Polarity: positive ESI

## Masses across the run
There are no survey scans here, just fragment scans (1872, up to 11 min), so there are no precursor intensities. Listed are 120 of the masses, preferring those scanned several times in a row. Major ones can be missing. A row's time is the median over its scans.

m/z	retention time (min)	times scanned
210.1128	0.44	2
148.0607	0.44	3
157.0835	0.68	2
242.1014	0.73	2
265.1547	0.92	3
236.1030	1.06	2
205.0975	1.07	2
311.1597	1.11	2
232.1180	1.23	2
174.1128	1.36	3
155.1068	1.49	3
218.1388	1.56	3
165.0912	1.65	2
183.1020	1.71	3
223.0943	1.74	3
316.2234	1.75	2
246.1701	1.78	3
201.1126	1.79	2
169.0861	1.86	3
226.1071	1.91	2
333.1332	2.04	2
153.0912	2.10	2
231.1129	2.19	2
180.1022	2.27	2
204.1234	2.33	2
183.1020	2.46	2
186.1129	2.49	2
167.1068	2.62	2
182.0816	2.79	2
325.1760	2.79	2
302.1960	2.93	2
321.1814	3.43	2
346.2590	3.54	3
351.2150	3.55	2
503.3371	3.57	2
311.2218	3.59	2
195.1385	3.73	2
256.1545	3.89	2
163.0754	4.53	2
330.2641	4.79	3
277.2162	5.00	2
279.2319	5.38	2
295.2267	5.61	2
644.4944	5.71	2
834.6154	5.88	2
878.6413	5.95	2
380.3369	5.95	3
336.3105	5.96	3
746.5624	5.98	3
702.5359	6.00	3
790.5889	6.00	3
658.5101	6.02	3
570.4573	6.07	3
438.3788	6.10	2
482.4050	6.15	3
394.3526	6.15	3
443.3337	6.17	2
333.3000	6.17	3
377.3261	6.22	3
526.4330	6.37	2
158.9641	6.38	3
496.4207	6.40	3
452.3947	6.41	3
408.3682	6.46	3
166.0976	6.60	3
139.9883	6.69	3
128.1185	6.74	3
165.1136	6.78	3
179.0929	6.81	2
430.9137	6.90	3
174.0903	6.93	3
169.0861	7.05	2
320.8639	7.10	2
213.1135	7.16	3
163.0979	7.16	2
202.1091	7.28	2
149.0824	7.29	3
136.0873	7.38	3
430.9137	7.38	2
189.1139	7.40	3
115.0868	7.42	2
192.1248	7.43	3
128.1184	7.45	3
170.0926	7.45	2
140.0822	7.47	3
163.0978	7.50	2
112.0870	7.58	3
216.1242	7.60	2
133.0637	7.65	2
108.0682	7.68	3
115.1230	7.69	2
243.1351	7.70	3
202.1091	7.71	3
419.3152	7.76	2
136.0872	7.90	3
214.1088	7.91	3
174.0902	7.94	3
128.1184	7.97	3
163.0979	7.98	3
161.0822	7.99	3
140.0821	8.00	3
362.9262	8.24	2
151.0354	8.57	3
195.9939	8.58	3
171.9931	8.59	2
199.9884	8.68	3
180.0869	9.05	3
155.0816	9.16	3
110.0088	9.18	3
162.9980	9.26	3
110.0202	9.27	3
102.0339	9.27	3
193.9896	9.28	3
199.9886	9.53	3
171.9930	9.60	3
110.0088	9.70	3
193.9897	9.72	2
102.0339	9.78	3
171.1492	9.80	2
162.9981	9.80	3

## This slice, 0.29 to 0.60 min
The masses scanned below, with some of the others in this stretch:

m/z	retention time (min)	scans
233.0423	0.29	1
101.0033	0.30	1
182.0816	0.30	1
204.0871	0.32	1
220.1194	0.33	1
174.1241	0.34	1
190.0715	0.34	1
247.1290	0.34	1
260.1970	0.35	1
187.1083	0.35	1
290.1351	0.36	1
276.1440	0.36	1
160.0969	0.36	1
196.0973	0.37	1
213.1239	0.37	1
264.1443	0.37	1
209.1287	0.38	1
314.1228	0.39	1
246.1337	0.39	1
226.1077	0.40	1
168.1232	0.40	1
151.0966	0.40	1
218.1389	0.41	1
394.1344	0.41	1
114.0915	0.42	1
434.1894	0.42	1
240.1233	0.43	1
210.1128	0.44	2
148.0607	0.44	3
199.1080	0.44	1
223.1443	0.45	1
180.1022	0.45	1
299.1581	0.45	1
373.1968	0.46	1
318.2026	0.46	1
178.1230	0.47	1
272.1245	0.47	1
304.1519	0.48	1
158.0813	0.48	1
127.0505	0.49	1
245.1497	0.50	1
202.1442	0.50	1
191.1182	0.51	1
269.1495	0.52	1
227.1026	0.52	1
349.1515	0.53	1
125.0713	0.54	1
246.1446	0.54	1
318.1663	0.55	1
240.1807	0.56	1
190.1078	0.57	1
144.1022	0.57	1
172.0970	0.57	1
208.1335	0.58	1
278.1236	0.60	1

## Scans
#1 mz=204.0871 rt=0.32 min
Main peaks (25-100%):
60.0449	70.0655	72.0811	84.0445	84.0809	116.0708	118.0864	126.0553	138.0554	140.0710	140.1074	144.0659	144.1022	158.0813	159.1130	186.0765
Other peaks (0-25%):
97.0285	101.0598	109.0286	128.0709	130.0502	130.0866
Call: C8H14NO5+; most likely C8H13NO5 as [M+H]+. No structure assigned. (p = 0.86).
Assigned peaks:
60.0449 C2H6NO+
70.0655 C4H8N+
72.0811 C4H10N+
84.0445 C4H6NO+
84.0809 C5H10N+
97.0285 C5H5O2+
101.0598 C5H9O2+
109.0286 C6H5O2+
116.0708 C5H10NO2+ (loss of C3H4O3)
118.0864 C5H12NO2+ (loss of C3H2O3)
126.0553 C6H8NO2+ (loss of C2H6O3)
128.0709 C6H10NO2+ (loss of C2H4O3)
130.0502 C5H8NO3+ (loss of C3H6O2)
130.0866 C6H12NO2+ (loss of C2H2O3)
138.0554 C7H8NO2+
140.0710 C7H10NO2+ (loss of CH2O2 + H2O)
144.0659 C6H10NO3+ (loss of C2H4O2)
158.0813 C7H12NO3+ (loss of CH2O2)
186.0765 C8H12NO4+ (loss of H2O)

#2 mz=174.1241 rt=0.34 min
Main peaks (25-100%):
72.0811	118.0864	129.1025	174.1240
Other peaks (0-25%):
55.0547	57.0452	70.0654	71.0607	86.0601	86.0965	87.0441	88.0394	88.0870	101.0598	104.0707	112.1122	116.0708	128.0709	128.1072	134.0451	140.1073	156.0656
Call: C7H16N3O2+; most likely C7H15N3O2 as [M+H]+. No structure assigned. (p = 0.79). Likely class: Carboxylic acids and derivatives.
Assigned peaks:
55.0547 C4H7+
57.0452 C2H5N2+
70.0654 C4H8N+
71.0607 C3H7N2+
72.0811 C4H10N+
86.0601 C4H8NO+ (loss of C3H8N2O)
86.0965 C5H12N+ (loss of C2H4N2O2)
87.0441 C4H7O2+ (loss of C3H9N3)
88.0394 C3H6NO2+ (loss of C4H10N2)
88.0870 C3H10N3+ (loss of C4H6O2)
101.0598 C5H9O2+ (loss of C2H7N3)
104.0707 C4H10NO2+ (loss of C3H6N2)
116.0708 C5H10NO2+ (loss of C2H6N2)
118.0864 C5H12NO2+ (loss of C2H4N2)
128.0709 C6H10NO2+ (loss of CH6N2)
129.1025 C6H13N2O+ (loss of CH3NO)
174.1240 precursor
Ranked candidates for C7H15N3O2 [M+H]+:
CN=C(N)NC(C(=O)O)C(C)C (in silico) 0.05
CN=C(NC)NCCCC(=O)O (in silico) 0.04
NIO, CC(=N)NCCCC(N)C(=O)O 0.04
something else 0.87

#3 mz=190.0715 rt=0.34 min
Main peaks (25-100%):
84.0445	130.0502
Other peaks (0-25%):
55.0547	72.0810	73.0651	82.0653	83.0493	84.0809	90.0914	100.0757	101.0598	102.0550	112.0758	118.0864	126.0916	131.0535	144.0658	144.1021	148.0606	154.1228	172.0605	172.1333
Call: [M+H]+ of C7H11NO5, probably N-acetyl-dl-glutamic acid, CC(=O)NC(CCC(=O)O)C(=O)O. (p = 0.88). Likely class: Carboxylic acids and derivatives.
Assigned peaks:
55.0547 C4H7+
72.0810 C4H10N+
84.0445 C4H6NO+
90.0914 C4H12NO+ (loss of C3O4)
100.0757 C5H10NO+ (loss of C2H2O4)
101.0598 C5H9O2+ (loss of C2H3NO3)
102.0550 C4H8NO2+ (loss of C3H4O3)
130.0502 C5H8NO3+ (piece *CC(NC(C)=O)C(=O)O)
148.0606 C5H10NO4+ (loss of C2H2O)
Ranked candidates for C7H11NO5 [M+H]+:
N-acetyl-dl-glutamic acid, CC(=O)NC(CCC(=O)O)C(=O)O 0.88
something else 0.12

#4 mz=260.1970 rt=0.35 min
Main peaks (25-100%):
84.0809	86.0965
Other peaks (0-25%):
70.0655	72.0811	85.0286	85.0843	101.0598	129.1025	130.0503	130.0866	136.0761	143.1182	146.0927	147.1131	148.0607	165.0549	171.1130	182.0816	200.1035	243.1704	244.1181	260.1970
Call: C12H26N3O3+; most likely C12H25N3O3 as [M+H]+. No structure assigned. (p = 0.94). Likely class: Carboxylic acids and derivatives.
Assigned peaks:
70.0655 C4H8N+
72.0811 C4H10N+
84.0809 C5H10N+
85.0286 C4H5O2+
86.0965 C5H12N+
101.0598 C5H9O2+
129.1025 C6H13N2O+
130.0503 C5H8NO3+
130.0866 C6H12NO2+
136.0761 C8H10NO+
143.1182 C7H15N2O+
146.0927 C5H12N3O2+
147.1131 C6H15N2O2+
171.1130 C8H15N2O2+ (loss of C4H11NO)
243.1704 C12H23N2O3+ (loss of NH3)
260.1970 precursor
Ranked candidates for C12H25N3O3 [M+H]+:
isoleucyl-lysine, CCC(C)C(N)C(=O)NC(CCCCN)C(=O)O 0.17
leucyllysine, CC(C)CC(N)C(=O)NC(CCCCN)C(=O)O 0.10
H-Lys-Leu-OH, CC(C)CC(NC(=O)C(N)CCCCN)C(=O)O 0.04
Lysyl-Isoleucine, CCC(C)C(NC(=O)C(N)CCCCN)C(=O)O 0.04
something else 0.65

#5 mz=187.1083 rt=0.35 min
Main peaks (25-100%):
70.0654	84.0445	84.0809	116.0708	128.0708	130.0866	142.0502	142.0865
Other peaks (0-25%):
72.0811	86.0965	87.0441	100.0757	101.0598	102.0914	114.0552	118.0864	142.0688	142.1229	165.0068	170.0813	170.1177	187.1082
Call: C8H15N2O3+; most likely C8H14N2O3 as [M+H]+. No structure assigned. (p = 0.79).
Assigned peaks:
70.0654 C4H8N+
72.0811 C4H10N+
84.0445 C4H6NO+
84.0809 C5H10N+
86.0965 C5H12N+
87.0441 C4H7O2+
100.0757 C5H10NO+ (loss of C3H5NO2)
101.0598 C5H9O2+ (loss of C3H6N2O)
102.0914 C5H12NO+ (loss of C3H3NO2)
114.0552 C5H8NO2+ (loss of C3H7NO)
116.0708 C5H10NO2+ (loss of C3H5NO)
118.0864 C5H12NO2+ (loss of C3H3NO)
128.0708 C6H10NO2+ (loss of C2H5NO)
130.0866 C6H12NO2+ (loss of C2H3NO)
142.0502 C6H8NO3+ (loss of C2H7N)
142.0865 C7H12NO2+ (loss of CH3NO)
170.0813 C8H12NO3+ (loss of NH3)
187.1082 precursor
Ranked candidates for C8H14N2O3 [M+H]+:
Alanyl-proline, CC(N)C(=O)N1CCCC1C(=O)O 0.30
1-[2-(methylamino)acetyl]pyrrolidine-2-carboxylic acid, CNCC(=O)N1CCCC1C(=O)O 0.03
something else 0.67

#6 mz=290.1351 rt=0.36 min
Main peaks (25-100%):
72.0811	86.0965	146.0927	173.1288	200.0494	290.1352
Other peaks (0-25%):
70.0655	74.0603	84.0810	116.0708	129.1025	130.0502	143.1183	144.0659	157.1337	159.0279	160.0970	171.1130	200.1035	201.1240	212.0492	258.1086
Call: C11H20N3O6+; most likely C11H19N3O6 as [M+H]+. No structure assigned. (p = 0.78).
Assigned peaks:
70.0655 C4H8N+
72.0811 C4H10N+
74.0603 C3H8NO+
84.0810 C5H10N+
86.0965 C5H12N+
116.0708 C5H10NO2+
129.1025 C6H13N2O+
130.0502 C5H8NO3+
143.1183 C7H15N2O+
144.0659 C6H10NO3+
146.0927 C5H12N3O2+
157.1337 C8H17N2O+
159.0279 C4H5N3O4+•
160.0970 C7H14NO3+
171.1130 C8H15N2O2+
173.1288 C8H17N2O2+
200.1035 C8H14N3O3+ (loss of C3H6O3)
201.1240 C9H17N2O3+ (loss of C2H3NO3)
258.1086 C10H16N3O5+ (loss of CH4O)
290.1352 precursor

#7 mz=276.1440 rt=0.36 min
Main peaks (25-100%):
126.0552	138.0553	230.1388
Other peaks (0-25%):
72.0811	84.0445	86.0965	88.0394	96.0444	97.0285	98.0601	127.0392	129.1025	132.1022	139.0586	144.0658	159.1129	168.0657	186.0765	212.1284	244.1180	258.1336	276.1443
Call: The ion is C12H22NO6+. (p = 1.00).
Assigned peaks:
72.0811 C4H10N+
84.0445 C4H6NO+
86.0965 C5H12N+
88.0394 C3H6NO2+
96.0444 C5H6NO+
97.0285 C5H5O2+
98.0601 C5H8NO+
126.0552 C6H8NO2+
127.0392 C6H7O3+
132.1022 C6H14NO2+
138.0553 C7H8NO2+
144.0658 C6H10NO3+
186.0765 C8H12NO4+ (loss of C4H10O2)
212.1284 C11H18NO3+ (loss of CH2O2 + H2O)
230.1388 C11H20NO4+ (loss of CH2O2)
244.1180 C11H18NO5+ (loss of CH4O)
258.1336 C12H20NO5+ (loss of H2O)
276.1443 precursor
Ranked candidates for C12H23NO7 [M+H-H2O]+:
CC(C)CC(NC(C=O)C(O)C(O)C(O)CO)C(=O)O 0.24
CC(C)CC(NCC(=O)C(O)C(O)C(O)CO)C(=O)O 0.06
something else 0.70

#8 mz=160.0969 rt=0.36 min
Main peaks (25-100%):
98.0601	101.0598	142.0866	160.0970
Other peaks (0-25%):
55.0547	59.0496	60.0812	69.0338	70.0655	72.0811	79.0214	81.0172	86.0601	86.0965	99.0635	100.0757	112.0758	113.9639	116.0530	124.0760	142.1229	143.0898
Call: The ion is C7H14NO3+. (p = 1.00). Likely class: Pyrrolidines.
Assigned peaks:
55.0547 C4H7+
60.0812 C3H10N+
70.0655 C4H8N+ (loss of C3H6O3)
86.0601 C4H8NO+ (loss of C3H6O2)
86.0965 C5H12N+ (loss of C2H2O3)
98.0601 C5H8NO+ (loss of C2H6O2)
101.0598 C5H9O2+ (loss of C2H5NO)
124.0760 C7H10NO+ (loss of 2 H2O)
142.0866 C7H12NO2+ (loss of H2O)
160.0970 precursor

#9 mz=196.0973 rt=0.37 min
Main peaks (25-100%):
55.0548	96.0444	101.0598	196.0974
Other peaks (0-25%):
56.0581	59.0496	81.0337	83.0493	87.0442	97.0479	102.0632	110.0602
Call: The ion is C10H14NO3+. (p = 0.99).
Assigned peaks:
55.0548 C4H7+
59.0496 C3H7O+
81.0337 C5H5O+
83.0493 C5H7O+
96.0444 C5H6NO+
101.0598 C5H9O2+ (loss of C5H5NO)
196.0974 precursor
Ranked candidates for C10H13NO3 [M+H]+:
5-(4-oxo-1-pyridinyl)pentanoic acid, O=C(O)CCCCn1ccc(=O)cc1 0.14
O=C([O-])CCCC[n+]1cccc(O)c1 (in silico) 0.03
something else 0.83

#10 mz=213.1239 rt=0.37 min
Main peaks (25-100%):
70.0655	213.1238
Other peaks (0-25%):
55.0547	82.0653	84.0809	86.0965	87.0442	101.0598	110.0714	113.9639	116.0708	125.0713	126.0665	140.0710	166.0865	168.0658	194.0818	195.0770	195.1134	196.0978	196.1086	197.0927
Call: C10H17N2O3+; most likely C10H16N2O3 as [M+H]+. No structure assigned. (p = 0.95). Likely class: Carboxylic acids and derivatives.
Assigned peaks:
70.0655 C4H8N+
84.0809 C5H10N+
86.0965 C5H12N+
87.0442 C4H7O2+
101.0598 C5H9O2+
116.0708 C5H10NO2+ (loss of C5H7NO)
125.0713 C6H9N2O+ (loss of C4H8O2)
168.0658 C8H10NO3+ (loss of C2H7N)
195.1134 C10H15N2O2+ (loss of H2O)
197.0927 C9H13N2O3+ (loss of CH4)
213.1238 precursor
Ranked candidates for C10H16N2O3 [M+H]+:
Pro-Pro, O=C(O)C1CCCN1C(=O)C1CCCN1 0.26
something else 0.74

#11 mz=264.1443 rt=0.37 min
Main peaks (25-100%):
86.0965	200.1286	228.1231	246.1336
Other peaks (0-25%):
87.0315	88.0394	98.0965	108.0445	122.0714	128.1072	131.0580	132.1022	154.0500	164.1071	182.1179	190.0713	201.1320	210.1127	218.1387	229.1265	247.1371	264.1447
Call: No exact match. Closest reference: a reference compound, CC(C)CC(NC(C=O)C(O)C(O)C(O)CO)C(=O)O ([M+H]+ 294.1547), shifted by -30.0106 (-CH2O). That gives C11H21NO6 ([M+H]+). Treat the relationship as a lead only.
Assigned peaks:
86.0965 C5H12N+
88.0394 C3H6NO2+
98.0965 C6H12N+
128.1072 C7H14NO+
132.1022 C6H14NO2+
164.1071 C10H14NO+
182.1179 C10H16NO2+
190.0713 C7H12NO5+ (loss of C4H10O)
200.1286 C10H18NO3+ (loss of CH2O2 + H2O)
210.1127 C11H16NO3+ (loss of 3 H2O)
218.1387 C10H20NO4+ (loss of CH2O2)
228.1231 C11H18NO4+ (loss of 2 H2O)
246.1336 C11H20NO5+ (loss of H2O)
264.1447 precursor

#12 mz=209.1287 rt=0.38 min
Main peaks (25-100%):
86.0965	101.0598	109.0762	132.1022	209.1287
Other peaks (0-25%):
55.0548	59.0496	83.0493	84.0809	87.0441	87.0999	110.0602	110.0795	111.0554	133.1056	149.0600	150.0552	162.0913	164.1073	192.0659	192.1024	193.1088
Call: Ion formula probably C11H17N2O2+. (p = 0.59).
Assigned peaks:
55.0548 C4H7+
59.0496 C3H7O+
83.0493 C5H7O+
86.0965 C5H12N+
101.0598 C5H9O2+
109.0762 C6H9N2+
110.0602 C6H8NO+ (loss of C5H9NO)
111.0554 C5H7N2O+ (loss of C6H10O)
132.1022 C6H14NO2+ (loss of C5H3N)
150.0552 C8H8NO2+ (loss of C3H9N)
209.1287 precursor

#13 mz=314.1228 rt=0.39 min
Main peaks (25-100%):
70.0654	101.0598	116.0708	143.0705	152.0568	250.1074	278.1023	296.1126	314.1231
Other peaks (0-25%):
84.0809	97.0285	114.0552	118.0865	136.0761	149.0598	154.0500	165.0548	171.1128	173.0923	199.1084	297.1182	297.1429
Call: Ion formula probably C14H20NO7+. (p = 0.54).
Assigned peaks:
70.0654 C4H8N+
84.0809 C5H10N+
97.0285 C5H5O2+
101.0598 C5H9O2+
114.0552 C5H8NO2+
116.0708 C5H10NO2+
118.0865 C5H12NO2+
136.0761 C8H10NO+
143.0705 C7H11O3+
149.0598 C9H9O2+
154.0500 C7H8NO3+
165.0548 C9H9O3+
250.1074 C13H16NO4+ (loss of CH2O2 + H2O)
278.1023 C14H16NO5+ (loss of 2 H2O)
296.1126 C14H18NO6+ (loss of H2O)
314.1231 precursor

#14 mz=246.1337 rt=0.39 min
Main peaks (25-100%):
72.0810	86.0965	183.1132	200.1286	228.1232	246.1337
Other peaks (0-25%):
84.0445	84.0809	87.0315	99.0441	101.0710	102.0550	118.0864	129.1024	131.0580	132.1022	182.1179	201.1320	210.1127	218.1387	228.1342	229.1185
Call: Comes out with scan 11, and the two masses fit one molecule, C11H21NO6, as [M+H]+ there and [M+H-H2O]+ here. So this ion is probably C11H20NO5+.
Assigned peaks:
72.0810 C4H10N+
84.0445 C4H6NO+
84.0809 C5H10N+
86.0965 C5H12N+
99.0441 C5H7O2+
102.0550 C4H8NO2+
118.0864 C5H12NO2+
132.1022 C6H14NO2+
182.1179 C10H16NO2+ (loss of CH2O2 + H2O)
200.1286 C10H18NO3+ (loss of CH2O2)
210.1127 C11H16NO3+ (loss of 2 H2O)
218.1387 C10H20NO4+ (loss of CO)
228.1232 C11H18NO4+ (loss of H2O)
246.1337 precursor

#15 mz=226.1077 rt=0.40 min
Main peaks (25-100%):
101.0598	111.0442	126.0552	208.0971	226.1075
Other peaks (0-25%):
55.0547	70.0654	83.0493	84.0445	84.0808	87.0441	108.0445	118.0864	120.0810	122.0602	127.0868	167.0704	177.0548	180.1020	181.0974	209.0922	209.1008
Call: C11H16NO4+; most likely C11H15NO4 as [M+H]+. No structure assigned. (p = 0.80).
Assigned peaks:
55.0547 C4H7+
70.0654 C4H8N+
83.0493 C5H7O+
84.0445 C4H6NO+
84.0808 C5H10N+
87.0441 C4H7O2+
101.0598 C5H9O2+
108.0445 C6H6NO+
111.0442 C6H7O2+
118.0864 C5H12NO2+
120.0810 C8H10N+
122.0602 C7H8NO+
126.0552 C6H8NO2+
167.0704 C9H11O3+ (loss of C2H5NO)
177.0548 C10H9O3+
180.1020 C10H14NO2+ (loss of CH2O2)
208.0971 C11H14NO3+ (loss of H2O)
226.1075 precursor

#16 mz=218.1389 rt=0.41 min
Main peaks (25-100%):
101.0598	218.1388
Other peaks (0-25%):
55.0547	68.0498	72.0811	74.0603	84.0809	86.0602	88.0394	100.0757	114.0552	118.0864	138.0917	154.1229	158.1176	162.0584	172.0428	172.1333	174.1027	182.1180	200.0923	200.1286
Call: The ion is C10H20NO4+. (p = 1.00).
Assigned peaks:
55.0547 C4H7+
68.0498 C4H6N+
72.0811 C4H10N+
74.0603 C3H8NO+
84.0809 C5H10N+
86.0602 C4H8NO+
88.0394 C3H6NO2+
100.0757 C5H10NO+
101.0598 C5H9O2+
114.0552 C5H8NO2+
118.0864 C5H12NO2+
138.0917 C8H12NO+
154.1229 C9H16NO+ (loss of CH2O2 + H2O)
158.1176 C8H16NO2+ (loss of C2H4O2)
172.1333 C9H18NO2+ (loss of CH2O2)
182.1180 C10H16NO2+ (loss of 2 H2O)
200.1286 C10H18NO3+ (loss of H2O)
218.1388 precursor

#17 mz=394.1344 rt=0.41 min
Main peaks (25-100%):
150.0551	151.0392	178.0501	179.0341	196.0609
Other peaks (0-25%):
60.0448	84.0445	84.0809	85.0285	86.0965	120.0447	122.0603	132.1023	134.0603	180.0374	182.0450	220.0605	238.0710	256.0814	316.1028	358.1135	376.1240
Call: The ion is C15H24NO11+. (p = 1.00).
Assigned peaks:
60.0448 C2H6NO+
84.0445 C4H6NO+
84.0809 C5H10N+
85.0285 C4H5O2+
86.0965 C5H12N+
120.0447 C7H6NO+
122.0603 C7H8NO+
132.1023 C6H14NO2+
134.0603 C8H8NO+
150.0551 C8H8NO2+
151.0392 C8H7O3+
178.0501 C9H8NO3+
179.0341 C9H7O4+
182.0450 C8H8NO4+
196.0609 C9H10NO4+
256.0814 C11H14NO6+
316.1028 C13H18NO8+ (loss of C2H6O3)
358.1135 C15H20NO9+ (loss of 2 H2O)
376.1240 C15H22NO10+ (loss of H2O)

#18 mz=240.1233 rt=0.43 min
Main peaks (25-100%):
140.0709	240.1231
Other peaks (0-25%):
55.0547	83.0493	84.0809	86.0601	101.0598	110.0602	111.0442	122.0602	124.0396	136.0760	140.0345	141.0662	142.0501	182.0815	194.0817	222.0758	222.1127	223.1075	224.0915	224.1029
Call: C12H18NO4+; most likely C12H17NO4 as [M+H]+. No structure assigned. (p = 0.84).
Assigned peaks:
55.0547 C4H7+
83.0493 C5H7O+
84.0809 C5H10N+
86.0601 C4H8NO+
101.0598 C5H9O2+
110.0602 C6H8NO+
111.0442 C6H7O2+
122.0602 C7H8NO+
124.0396 C6H6NO2+
136.0760 C8H10NO+
140.0345 C6H6NO3+
140.0709 C7H10NO2+
142.0501 C6H8NO3+ (loss of C6H10O)
182.0815 C9H12NO3+ (loss of C3H6O)
194.0817 C10H12NO3+ (loss of C2H6O)
222.1127 C12H16NO3+ (loss of H2O)
224.0915 C11H14NO4+ (loss of CH4)
240.1231 precursor

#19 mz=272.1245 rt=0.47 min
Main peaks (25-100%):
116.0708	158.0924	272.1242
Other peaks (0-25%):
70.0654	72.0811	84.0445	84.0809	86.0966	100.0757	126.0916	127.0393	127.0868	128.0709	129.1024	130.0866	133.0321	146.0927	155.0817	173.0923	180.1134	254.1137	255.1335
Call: C11H18N3O5+; most likely C11H17N3O5 as [M+H]+. No structure assigned. (p = 0.75).
Assigned peaks:
70.0654 C4H8N+
72.0811 C4H10N+
84.0445 C4H6NO+
84.0809 C5H10N+
86.0966 C5H12N+
100.0757 C5H10NO+
116.0708 C5H10NO2+
126.0916 C7H12NO+
127.0393 C6H7O3+
127.0868 C6H11N2O+
128.0709 C6H10NO2+
129.1024 C6H13N2O+
130.0866 C6H12NO2+
146.0927 C5H12N3O2+
155.0817 C7H11N2O2+
158.0924 C6H12N3O2+
173.0923 C7H13N2O3+ (loss of C4H5NO2)
180.1134 C9H14N3O+ (loss of C2H4O4)
254.1137 C11H16N3O4+ (loss of H2O)
272.1242 precursor

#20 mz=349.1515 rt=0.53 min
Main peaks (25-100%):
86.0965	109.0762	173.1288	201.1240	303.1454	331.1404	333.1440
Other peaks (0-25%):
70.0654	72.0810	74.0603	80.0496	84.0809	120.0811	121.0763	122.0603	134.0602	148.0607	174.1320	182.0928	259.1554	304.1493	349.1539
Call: Ion formula probably C16H21N4O5+. (p = 0.54).
Assigned peaks:
70.0654 C4H8N+
72.0810 C4H10N+
74.0603 C3H8NO+
80.0496 C5H6N+
84.0809 C5H10N+
86.0965 C5H12N+
109.0762 C6H9N2+
120.0811 C8H10N+
121.0763 C7H9N2+
122.0603 C7H8NO+
134.0602 C8H8NO+
148.0607 C5H10NO4+
173.1288 C8H17N2O2+
182.0928 C8H12N3O2+
201.1240 C9H17N2O3+
259.1554 C14H19N4O+ (loss of C2H2O4)
303.1454 C15H19N4O3+ (loss of CH2O2)
331.1404 C16H19N4O4+ (loss of H2O)
349.1539 precursor

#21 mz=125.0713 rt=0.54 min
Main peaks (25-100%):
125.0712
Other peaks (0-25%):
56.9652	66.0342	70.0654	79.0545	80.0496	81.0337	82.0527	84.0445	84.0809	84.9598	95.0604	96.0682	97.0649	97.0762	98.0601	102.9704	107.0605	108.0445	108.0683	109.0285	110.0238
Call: C6H9N2O+; most likely C6H8N2O as [M+H]+. No structure assigned. (p = 0.73).
Assigned peaks:
66.0342 C4H4N+ (loss of C2H5NO)
80.0496 C5H6N+ (loss of CH3NO)
81.0337 C5H5O+ (loss of CH4N2)
84.0445 C4H6NO+ (loss of C2H3N)
95.0604 C5H7N2+ (loss of CH2O)
97.0762 C5H9N2+ (loss of CO)
98.0601 C5H8NO+ (loss of HCN)
107.0605 C6H7N2+ (loss of H2O)
108.0445 C6H6NO+ (loss of NH3)
125.0712 precursor

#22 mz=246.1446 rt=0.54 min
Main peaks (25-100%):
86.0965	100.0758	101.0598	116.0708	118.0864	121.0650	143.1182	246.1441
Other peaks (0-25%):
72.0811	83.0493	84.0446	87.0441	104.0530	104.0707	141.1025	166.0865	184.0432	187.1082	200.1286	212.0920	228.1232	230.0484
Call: Ion formula probably C10H20N3O4+. (p = 0.59).
Assigned peaks:
72.0811 C4H10N+
83.0493 C5H7O+
84.0446 C4H6NO+
86.0965 C5H12N+
87.0441 C4H7O2+
100.0758 C5H10NO+
101.0598 C5H9O2+
104.0707 C4H10NO2+
116.0708 C5H10NO2+
118.0864 C5H12NO2+
121.0650 C8H9O+
141.1025 C7H13N2O+
143.1182 C7H15N2O+
166.0865 C9H12NO2+
187.1082 C8H15N2O3+ (loss of C2H5NO)
246.1441 precursor

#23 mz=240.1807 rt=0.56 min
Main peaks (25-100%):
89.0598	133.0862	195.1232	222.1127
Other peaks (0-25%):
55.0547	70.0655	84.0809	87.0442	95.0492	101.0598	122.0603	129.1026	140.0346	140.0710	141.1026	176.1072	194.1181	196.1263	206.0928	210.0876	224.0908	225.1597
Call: Ion formula probably C10H26NO5+. (p = 0.60).
Assigned peaks:
55.0547 C4H7+
87.0442 C4H7O2+
89.0598 C4H9O2+
95.0492 C6H7O+
101.0598 C5H9O2+
195.1232 C8H19O5+ (loss of C2H7N)
Ranked candidates for C10H22O5 [M+NH4]+:
3,6,9,12-Tetraoxatetradecan-1-ol, CCOCCOCCOCCOCCO 0.11
something else 0.89

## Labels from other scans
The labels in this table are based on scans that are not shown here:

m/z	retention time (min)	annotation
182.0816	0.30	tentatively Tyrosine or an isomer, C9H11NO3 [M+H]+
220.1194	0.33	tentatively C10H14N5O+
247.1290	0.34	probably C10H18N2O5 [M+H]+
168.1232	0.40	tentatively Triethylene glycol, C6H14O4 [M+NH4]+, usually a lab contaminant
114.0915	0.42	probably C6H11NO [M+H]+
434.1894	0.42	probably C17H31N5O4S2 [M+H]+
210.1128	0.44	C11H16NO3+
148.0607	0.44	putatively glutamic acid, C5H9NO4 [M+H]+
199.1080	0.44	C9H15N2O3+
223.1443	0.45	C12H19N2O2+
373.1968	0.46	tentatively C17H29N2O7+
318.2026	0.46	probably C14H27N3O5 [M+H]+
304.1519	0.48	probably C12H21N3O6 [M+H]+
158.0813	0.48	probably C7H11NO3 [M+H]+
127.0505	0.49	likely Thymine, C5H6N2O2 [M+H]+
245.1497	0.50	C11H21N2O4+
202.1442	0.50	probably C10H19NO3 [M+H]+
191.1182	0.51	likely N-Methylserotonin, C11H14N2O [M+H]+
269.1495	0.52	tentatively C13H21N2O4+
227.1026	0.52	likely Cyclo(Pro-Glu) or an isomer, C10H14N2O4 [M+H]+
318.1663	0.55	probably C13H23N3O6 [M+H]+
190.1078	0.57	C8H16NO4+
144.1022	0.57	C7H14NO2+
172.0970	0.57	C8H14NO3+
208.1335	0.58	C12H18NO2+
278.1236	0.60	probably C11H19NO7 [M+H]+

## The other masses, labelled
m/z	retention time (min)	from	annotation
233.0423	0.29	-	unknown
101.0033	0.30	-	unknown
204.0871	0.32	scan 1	probably C8H13NO5 [M+H]+
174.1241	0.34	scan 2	probably C7H15N3O2 [M+H]+
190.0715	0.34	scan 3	likely N-acetyl-dl-glutamic acid, C7H11NO5 [M+H]+
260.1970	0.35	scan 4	probably C12H25N3O3 [M+H]+
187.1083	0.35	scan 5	probably C8H14N2O3 [M+H]+
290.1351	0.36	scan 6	probably C11H19N3O6 [M+H]+
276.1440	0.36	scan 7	C12H22NO6+
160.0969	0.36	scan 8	C7H14NO3+
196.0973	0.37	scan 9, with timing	probably [M+H-NH3]+ of the molecule that gives 213.1239 (C10H16N2O3)
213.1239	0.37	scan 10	probably C10H16N2O3 [M+H]+
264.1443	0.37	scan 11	probably C11H21NO6 [M+H]+
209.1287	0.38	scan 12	tentatively C11H17N2O2+
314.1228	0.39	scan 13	tentatively C14H20NO7+
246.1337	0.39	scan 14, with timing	probably [M+H-H2O]+ of the molecule that gives 264.1443 (C11H21NO6)
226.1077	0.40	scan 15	probably C11H15NO4 [M+H]+
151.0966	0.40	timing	probably [M+H]+ of the molecule that gives 168.1232 (tentatively Triethylene glycol), usually a lab contaminant
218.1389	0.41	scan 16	C10H20NO4+
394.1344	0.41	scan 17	C15H24NO11+
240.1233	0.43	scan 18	probably C12H17NO4 [M+H]+
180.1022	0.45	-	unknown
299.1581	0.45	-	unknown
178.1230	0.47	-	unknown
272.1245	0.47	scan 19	probably C11H17N3O5 [M+H]+
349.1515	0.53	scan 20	tentatively C16H21N4O5+
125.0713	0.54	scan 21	probably C6H8N2O [M+H]+
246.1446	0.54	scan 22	tentatively C10H20N3O4+
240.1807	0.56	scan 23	tentatively C10H26NO5+

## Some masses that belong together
- At 0.37 min, 2 masses probably come from one molecule, C10H16N2O3: 213.1239 [M+H]+ and 196.0973 [M+H-NH3]+.
- At 0.37 min, 2 masses probably come from one molecule, C11H21NO6: 264.1443 [M+H]+ and 246.1337 [M+H-H2O]+.
- At 0.40 min, 2 masses probably come from one molecule, tentatively Triethylene glycol (C6H14O4), usually a lab contaminant: 168.1232 [M+NH4]+ and 151.0966 [M+H]+.